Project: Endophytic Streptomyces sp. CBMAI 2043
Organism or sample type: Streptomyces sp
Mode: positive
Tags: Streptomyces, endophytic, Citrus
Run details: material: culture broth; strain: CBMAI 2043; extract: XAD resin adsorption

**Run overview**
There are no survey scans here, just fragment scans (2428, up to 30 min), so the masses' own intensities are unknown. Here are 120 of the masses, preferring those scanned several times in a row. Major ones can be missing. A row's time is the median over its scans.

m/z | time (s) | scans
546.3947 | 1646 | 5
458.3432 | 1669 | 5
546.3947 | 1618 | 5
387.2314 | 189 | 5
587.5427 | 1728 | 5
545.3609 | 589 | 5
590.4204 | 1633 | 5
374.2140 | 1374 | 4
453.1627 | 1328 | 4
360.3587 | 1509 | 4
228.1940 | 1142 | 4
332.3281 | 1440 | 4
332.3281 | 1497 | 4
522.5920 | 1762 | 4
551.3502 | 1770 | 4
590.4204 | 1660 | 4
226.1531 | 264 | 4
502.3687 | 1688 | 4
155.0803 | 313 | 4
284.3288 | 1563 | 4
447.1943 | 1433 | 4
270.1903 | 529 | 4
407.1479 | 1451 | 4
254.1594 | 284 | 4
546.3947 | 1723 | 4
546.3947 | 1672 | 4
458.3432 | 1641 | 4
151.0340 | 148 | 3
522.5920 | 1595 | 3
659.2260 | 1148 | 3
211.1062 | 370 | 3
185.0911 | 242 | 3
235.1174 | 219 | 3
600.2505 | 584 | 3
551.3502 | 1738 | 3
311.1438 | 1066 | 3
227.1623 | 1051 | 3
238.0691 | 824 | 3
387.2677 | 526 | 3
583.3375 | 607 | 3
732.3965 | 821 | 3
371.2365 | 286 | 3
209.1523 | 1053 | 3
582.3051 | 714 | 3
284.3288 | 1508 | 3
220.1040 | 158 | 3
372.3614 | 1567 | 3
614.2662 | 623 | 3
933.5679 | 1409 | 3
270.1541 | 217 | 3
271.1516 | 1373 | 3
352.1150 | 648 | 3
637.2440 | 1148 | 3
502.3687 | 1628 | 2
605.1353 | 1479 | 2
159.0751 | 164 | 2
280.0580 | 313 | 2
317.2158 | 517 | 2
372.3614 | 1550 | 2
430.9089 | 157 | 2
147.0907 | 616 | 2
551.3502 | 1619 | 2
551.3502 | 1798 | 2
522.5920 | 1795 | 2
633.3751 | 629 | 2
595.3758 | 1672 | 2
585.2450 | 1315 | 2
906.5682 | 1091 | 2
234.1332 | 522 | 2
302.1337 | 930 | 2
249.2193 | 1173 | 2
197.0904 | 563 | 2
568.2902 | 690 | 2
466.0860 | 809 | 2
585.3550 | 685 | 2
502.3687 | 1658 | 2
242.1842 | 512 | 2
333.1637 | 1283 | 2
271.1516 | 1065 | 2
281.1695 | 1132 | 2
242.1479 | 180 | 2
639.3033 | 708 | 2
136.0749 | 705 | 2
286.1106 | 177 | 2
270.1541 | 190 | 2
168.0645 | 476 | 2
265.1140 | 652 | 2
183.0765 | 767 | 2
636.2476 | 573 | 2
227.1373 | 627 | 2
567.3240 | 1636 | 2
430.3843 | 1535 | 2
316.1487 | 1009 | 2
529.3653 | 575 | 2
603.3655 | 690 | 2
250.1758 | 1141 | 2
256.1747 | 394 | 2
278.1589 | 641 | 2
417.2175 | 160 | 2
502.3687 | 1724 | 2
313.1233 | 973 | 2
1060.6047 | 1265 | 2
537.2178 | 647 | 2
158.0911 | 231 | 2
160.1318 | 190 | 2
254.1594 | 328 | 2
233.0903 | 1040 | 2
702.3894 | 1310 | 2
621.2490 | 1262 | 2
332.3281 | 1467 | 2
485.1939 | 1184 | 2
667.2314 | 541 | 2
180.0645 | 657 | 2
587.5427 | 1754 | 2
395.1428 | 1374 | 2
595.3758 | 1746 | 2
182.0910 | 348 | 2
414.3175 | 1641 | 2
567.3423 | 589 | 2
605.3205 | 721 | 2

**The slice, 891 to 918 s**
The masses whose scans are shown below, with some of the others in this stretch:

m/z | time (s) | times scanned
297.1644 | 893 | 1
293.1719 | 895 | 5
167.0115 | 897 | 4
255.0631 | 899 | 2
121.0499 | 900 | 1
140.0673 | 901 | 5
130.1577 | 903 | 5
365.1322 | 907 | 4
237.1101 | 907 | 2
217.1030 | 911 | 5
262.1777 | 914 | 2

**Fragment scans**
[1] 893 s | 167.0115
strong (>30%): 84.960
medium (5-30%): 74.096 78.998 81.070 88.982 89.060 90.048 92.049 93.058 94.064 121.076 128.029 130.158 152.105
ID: By mass alone: 92.049 C6H6N+.

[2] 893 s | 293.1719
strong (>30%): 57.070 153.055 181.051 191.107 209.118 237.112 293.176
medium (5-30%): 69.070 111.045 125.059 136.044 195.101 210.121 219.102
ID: Mass differences fit C4H8 to 237.112. By mass alone: 111.045 C6H7O2+, 69.070 C5H9+, 57.070 C4H9+.

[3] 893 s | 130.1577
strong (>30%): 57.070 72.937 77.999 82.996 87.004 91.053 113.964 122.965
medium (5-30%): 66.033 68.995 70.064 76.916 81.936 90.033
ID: Tentative composition C8H20N+. Much of the strong signal is not assigned to this ion.

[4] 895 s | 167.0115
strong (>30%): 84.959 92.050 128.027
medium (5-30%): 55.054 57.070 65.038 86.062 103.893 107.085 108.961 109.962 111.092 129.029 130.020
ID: By mass alone: 92.050 C6H6N+, 55.054 C4H7+.

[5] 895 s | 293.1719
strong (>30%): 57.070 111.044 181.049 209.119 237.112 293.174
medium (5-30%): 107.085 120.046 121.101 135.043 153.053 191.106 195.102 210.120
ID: Mass differences fit C4H8 to 237.112. By mass alone: 121.101 C9H13+, 107.085 C8H11+, 57.070 C4H9+.

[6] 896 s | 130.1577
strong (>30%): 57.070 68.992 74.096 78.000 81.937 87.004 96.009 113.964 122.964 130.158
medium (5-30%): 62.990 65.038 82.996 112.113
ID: Tentative composition C8H20N+. Much of the strong signal is not assigned to this ion.

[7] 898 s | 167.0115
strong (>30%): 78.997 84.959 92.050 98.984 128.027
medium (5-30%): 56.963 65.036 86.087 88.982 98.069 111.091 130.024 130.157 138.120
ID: No confident match or formula.

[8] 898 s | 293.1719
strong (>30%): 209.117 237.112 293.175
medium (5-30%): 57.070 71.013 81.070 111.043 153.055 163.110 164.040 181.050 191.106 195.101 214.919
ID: Mass differences fit C4H8 to 237.112. By mass alone: 81.070 C6H9+, 71.013 C3H3O2+, 57.070 C4H9+.

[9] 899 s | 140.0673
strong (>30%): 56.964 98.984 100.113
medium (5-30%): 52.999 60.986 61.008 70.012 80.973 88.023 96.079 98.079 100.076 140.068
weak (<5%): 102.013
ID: Tentative composition C5H11NNaO2+. This spectrum alone may not be enough to confirm it. Much of the strong signal is not assigned to this ion.

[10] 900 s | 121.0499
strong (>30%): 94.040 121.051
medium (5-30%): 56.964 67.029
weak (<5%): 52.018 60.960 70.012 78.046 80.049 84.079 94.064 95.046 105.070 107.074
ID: Tentatively Purine, c1ncc2nc[nH]c2n1 (C5H4N4, [M+H]+). Estimated probability 0.70.
Candidates for C5H4N4 [M+H]+, with the chance of each:
- 0.70 Purine, c1ncc2nc[nH]c2n1
- 0.03 2,4,7,8-tetrazabicyclo[4.2.1]nona-1(8),2,4,6(9)-tetraene, C1=NC=Nc2cc1[nH]n2
- 0.27 other
Peak formulas, by exact mass:
- m/z 52.018 C3H2N+ (loss of C2H3N3)
- m/z 67.029 C3H3N2+ (loss of C2H2N2)
- m/z 94.040 C4H4N3+ (loss of HCN)
- m/z 121.051 C5H5N4+ (precursor)

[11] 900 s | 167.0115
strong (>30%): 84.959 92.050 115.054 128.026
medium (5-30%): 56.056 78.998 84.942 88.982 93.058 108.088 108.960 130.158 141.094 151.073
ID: Unassigned.

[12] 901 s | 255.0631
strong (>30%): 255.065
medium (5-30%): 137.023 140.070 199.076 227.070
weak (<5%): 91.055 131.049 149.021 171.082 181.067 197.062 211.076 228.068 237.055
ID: Composition C15H11O4+; not identified further. Estimated probability 1.00.
Candidates for C15H10O4 [M+H]+, with the chance of each:
- 0.25 Daidzein, O=c1c(-c2ccc(O)cc2)coc2cc(O)ccc12
- 0.05 Hispidol, O=C1C(=Cc2ccc(O)cc2)Oc2cc(O)ccc21
- 0.03 6-hydroxy-2-phenylchromene-3,4-dione, O=C1C(=O)C(c2ccccc2)Oc2ccc(O)cc21
- 0.67 other
Peak formulas, by exact mass:
- m/z 91.055 C7H7+ (loss of C8H4O4)
- m/z 131.049 C9H7O+ (loss of C6H4O3)
- m/z 137.023 C7H5O3+ (loss of C8H6O)
- m/z 199.076 C13H11O2+ (loss of C2O2)
- m/z 211.076 C14H11O2+ (loss of CO2)
- m/z 227.070 C14H11O3+ (loss of CO)
- m/z 237.055 C15H9O3+ (loss of H2O)
- m/z 255.065 C15H11O4+ (precursor)

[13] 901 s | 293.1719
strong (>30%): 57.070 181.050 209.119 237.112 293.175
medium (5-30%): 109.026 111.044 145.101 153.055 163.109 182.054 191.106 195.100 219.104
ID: Mass differences fit C4H8 to 237.112. By mass alone: 57.070 C4H9+.

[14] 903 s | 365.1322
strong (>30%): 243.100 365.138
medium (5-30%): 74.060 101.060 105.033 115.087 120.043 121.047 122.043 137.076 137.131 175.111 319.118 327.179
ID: By mass alone: 115.087 C5H11N2O+, 74.060 C3H8NO+.

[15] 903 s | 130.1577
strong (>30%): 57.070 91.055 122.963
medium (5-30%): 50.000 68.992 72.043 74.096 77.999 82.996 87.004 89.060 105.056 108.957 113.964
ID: Tentative composition C8H20N+. Much of the strong signal is not assigned to this ion.

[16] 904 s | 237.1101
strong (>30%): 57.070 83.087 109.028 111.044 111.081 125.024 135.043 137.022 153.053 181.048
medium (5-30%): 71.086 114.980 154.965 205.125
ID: Composition C13H17O4+; not identified further. Estimated probability 0.98.
Peak formulas, by exact mass:
- m/z 57.070 C4H9+ (loss of C9H8O4)
- m/z 71.086 C5H11+ (loss of C8H6O4)
- m/z 83.087 C6H11+ (loss of C7H6O4)
- m/z 109.028 C6H5O2+ (loss of C7H12O2)
- m/z 111.044 C6H7O2+ (loss of C7H10O2)
- m/z 111.081 C7H11O+ (loss of C6H6O3)
- m/z 125.024 C6H5O3+ (loss of C7H12O)

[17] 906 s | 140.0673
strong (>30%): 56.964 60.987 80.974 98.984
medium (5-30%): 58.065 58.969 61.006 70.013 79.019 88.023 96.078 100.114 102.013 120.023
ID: Mass differences fit CO2 to 96.078. By mass alone: 58.065 C3H8N+.

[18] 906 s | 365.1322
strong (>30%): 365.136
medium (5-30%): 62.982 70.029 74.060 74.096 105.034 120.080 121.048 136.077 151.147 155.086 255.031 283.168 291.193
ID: By mass alone: 155.086 C12H11+, 151.147 C11H19+, 120.080 C8H10N+, 74.096 C4H12N+, 74.060 C3H8NO+, 70.029 C3H4NO+. Possible markers: 120.080 (phenylalanine immonium).

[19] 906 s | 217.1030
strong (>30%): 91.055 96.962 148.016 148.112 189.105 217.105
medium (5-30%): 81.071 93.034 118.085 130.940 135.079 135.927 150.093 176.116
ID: By mass alone: 81.071 C6H9+.

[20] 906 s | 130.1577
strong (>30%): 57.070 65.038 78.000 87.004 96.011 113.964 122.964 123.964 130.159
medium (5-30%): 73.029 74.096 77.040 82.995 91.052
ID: Tentative composition C8H20N+. Much of the strong signal is not assigned to this ion.

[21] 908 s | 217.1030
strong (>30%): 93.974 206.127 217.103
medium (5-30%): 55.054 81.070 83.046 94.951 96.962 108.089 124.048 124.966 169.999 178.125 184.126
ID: By mass alone: 81.070 C6H9+, 55.054 C4H7+.

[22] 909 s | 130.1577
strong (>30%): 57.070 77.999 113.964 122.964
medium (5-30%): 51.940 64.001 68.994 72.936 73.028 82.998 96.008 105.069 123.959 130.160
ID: Tentative composition C8H20N+. This scan alone may not settle the call. Much of the strong signal is not assigned to this ion.

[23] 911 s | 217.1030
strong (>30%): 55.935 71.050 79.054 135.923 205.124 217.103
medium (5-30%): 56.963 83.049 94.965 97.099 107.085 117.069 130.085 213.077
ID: By mass alone: 107.085 C8H11+, 79.054 C6H7+.

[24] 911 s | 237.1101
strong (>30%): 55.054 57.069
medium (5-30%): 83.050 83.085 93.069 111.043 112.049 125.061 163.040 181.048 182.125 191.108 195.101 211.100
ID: Composition C13H17O4+; not identified further. Estimated probability 0.97.
Peak formulas, by exact mass:
- m/z 55.054 C4H7+ (loss of C9H10O4)
- m/z 57.069 C4H9+ (loss of C9H8O4)
- m/z 83.085 C6H11+ (loss of C7H6O4)
- m/z 125.061 C7H9O2+ (loss of C6H8O2)
- m/z 163.040 C9H7O3+ (loss of C4H10O)
- m/z 195.101 C11H15O3+ (loss of C2H2O)

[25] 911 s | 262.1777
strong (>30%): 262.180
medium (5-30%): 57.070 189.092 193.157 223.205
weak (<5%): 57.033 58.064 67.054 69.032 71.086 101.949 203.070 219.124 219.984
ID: Tentative composition C16H24NO2+. Estimated probability 0.89.
Peak formulas, by exact mass:
- m/z 57.033 C3H5O+
- m/z 57.070 C4H9+
- m/z 58.064 C3H8N+
- m/z 67.054 C5H7+ (loss of C11H17NO2)
- m/z 71.086 C5H11+ (loss of C11H13NO2)
- m/z 189.092 C12H13O2+ (loss of C4H11N)
- m/z 219.124 C13H17NO2+•
- m/z 262.180 C16H24NO2+ (precursor)

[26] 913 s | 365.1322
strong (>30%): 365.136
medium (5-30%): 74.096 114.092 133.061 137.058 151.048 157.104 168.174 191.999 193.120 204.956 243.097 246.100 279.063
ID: By mass alone: 74.096 C4H12N+.

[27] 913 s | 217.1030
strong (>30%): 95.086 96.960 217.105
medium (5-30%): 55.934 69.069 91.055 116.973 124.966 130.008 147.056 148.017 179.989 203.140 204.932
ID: By mass alone: 95.086 C7H11+, 91.055 C7H7+. Possible markers: 91.055 (benzyl or tropylium).

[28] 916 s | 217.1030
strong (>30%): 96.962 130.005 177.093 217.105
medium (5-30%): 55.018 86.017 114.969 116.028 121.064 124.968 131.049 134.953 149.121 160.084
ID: Tentative composition C8H18NaO5+. This spectrum alone may not be enough to confirm it. Much of the strong signal is not assigned to this ion.

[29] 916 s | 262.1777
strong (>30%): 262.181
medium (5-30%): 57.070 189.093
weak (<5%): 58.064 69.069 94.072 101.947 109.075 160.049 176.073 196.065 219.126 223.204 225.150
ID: Composition C16H24NO2+; not identified further.

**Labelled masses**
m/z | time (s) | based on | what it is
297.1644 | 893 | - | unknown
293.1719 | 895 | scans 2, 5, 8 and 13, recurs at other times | unknown (perhaps background, or a peak's tail)
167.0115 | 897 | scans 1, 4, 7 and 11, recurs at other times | unknown (perhaps background, or a peak's tail)
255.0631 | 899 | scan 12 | C15H11O4+
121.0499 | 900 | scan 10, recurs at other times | tentatively Purine, C5H4N4 [M+H]+ (perhaps background, or a peak's tail)
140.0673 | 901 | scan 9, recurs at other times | tentatively C5H11NNaO2+ (the spectrum may be mixed) (perhaps background, or a peak's tail)
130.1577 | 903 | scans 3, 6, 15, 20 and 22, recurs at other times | tentatively C8H20N+ (the spectrum may be mixed) (perhaps background, or a peak's tail)
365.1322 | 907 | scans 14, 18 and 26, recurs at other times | unknown (perhaps background, or a peak's tail)
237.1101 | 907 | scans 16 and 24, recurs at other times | C13H17O4+ (perhaps background, or a peak's tail)
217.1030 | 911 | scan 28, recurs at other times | tentatively C8H18NaO5+ (the spectrum may be mixed) (perhaps background, or a peak's tail)
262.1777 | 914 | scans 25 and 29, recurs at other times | tentatively C16H24NO2+ (perhaps background, or a peak's tail)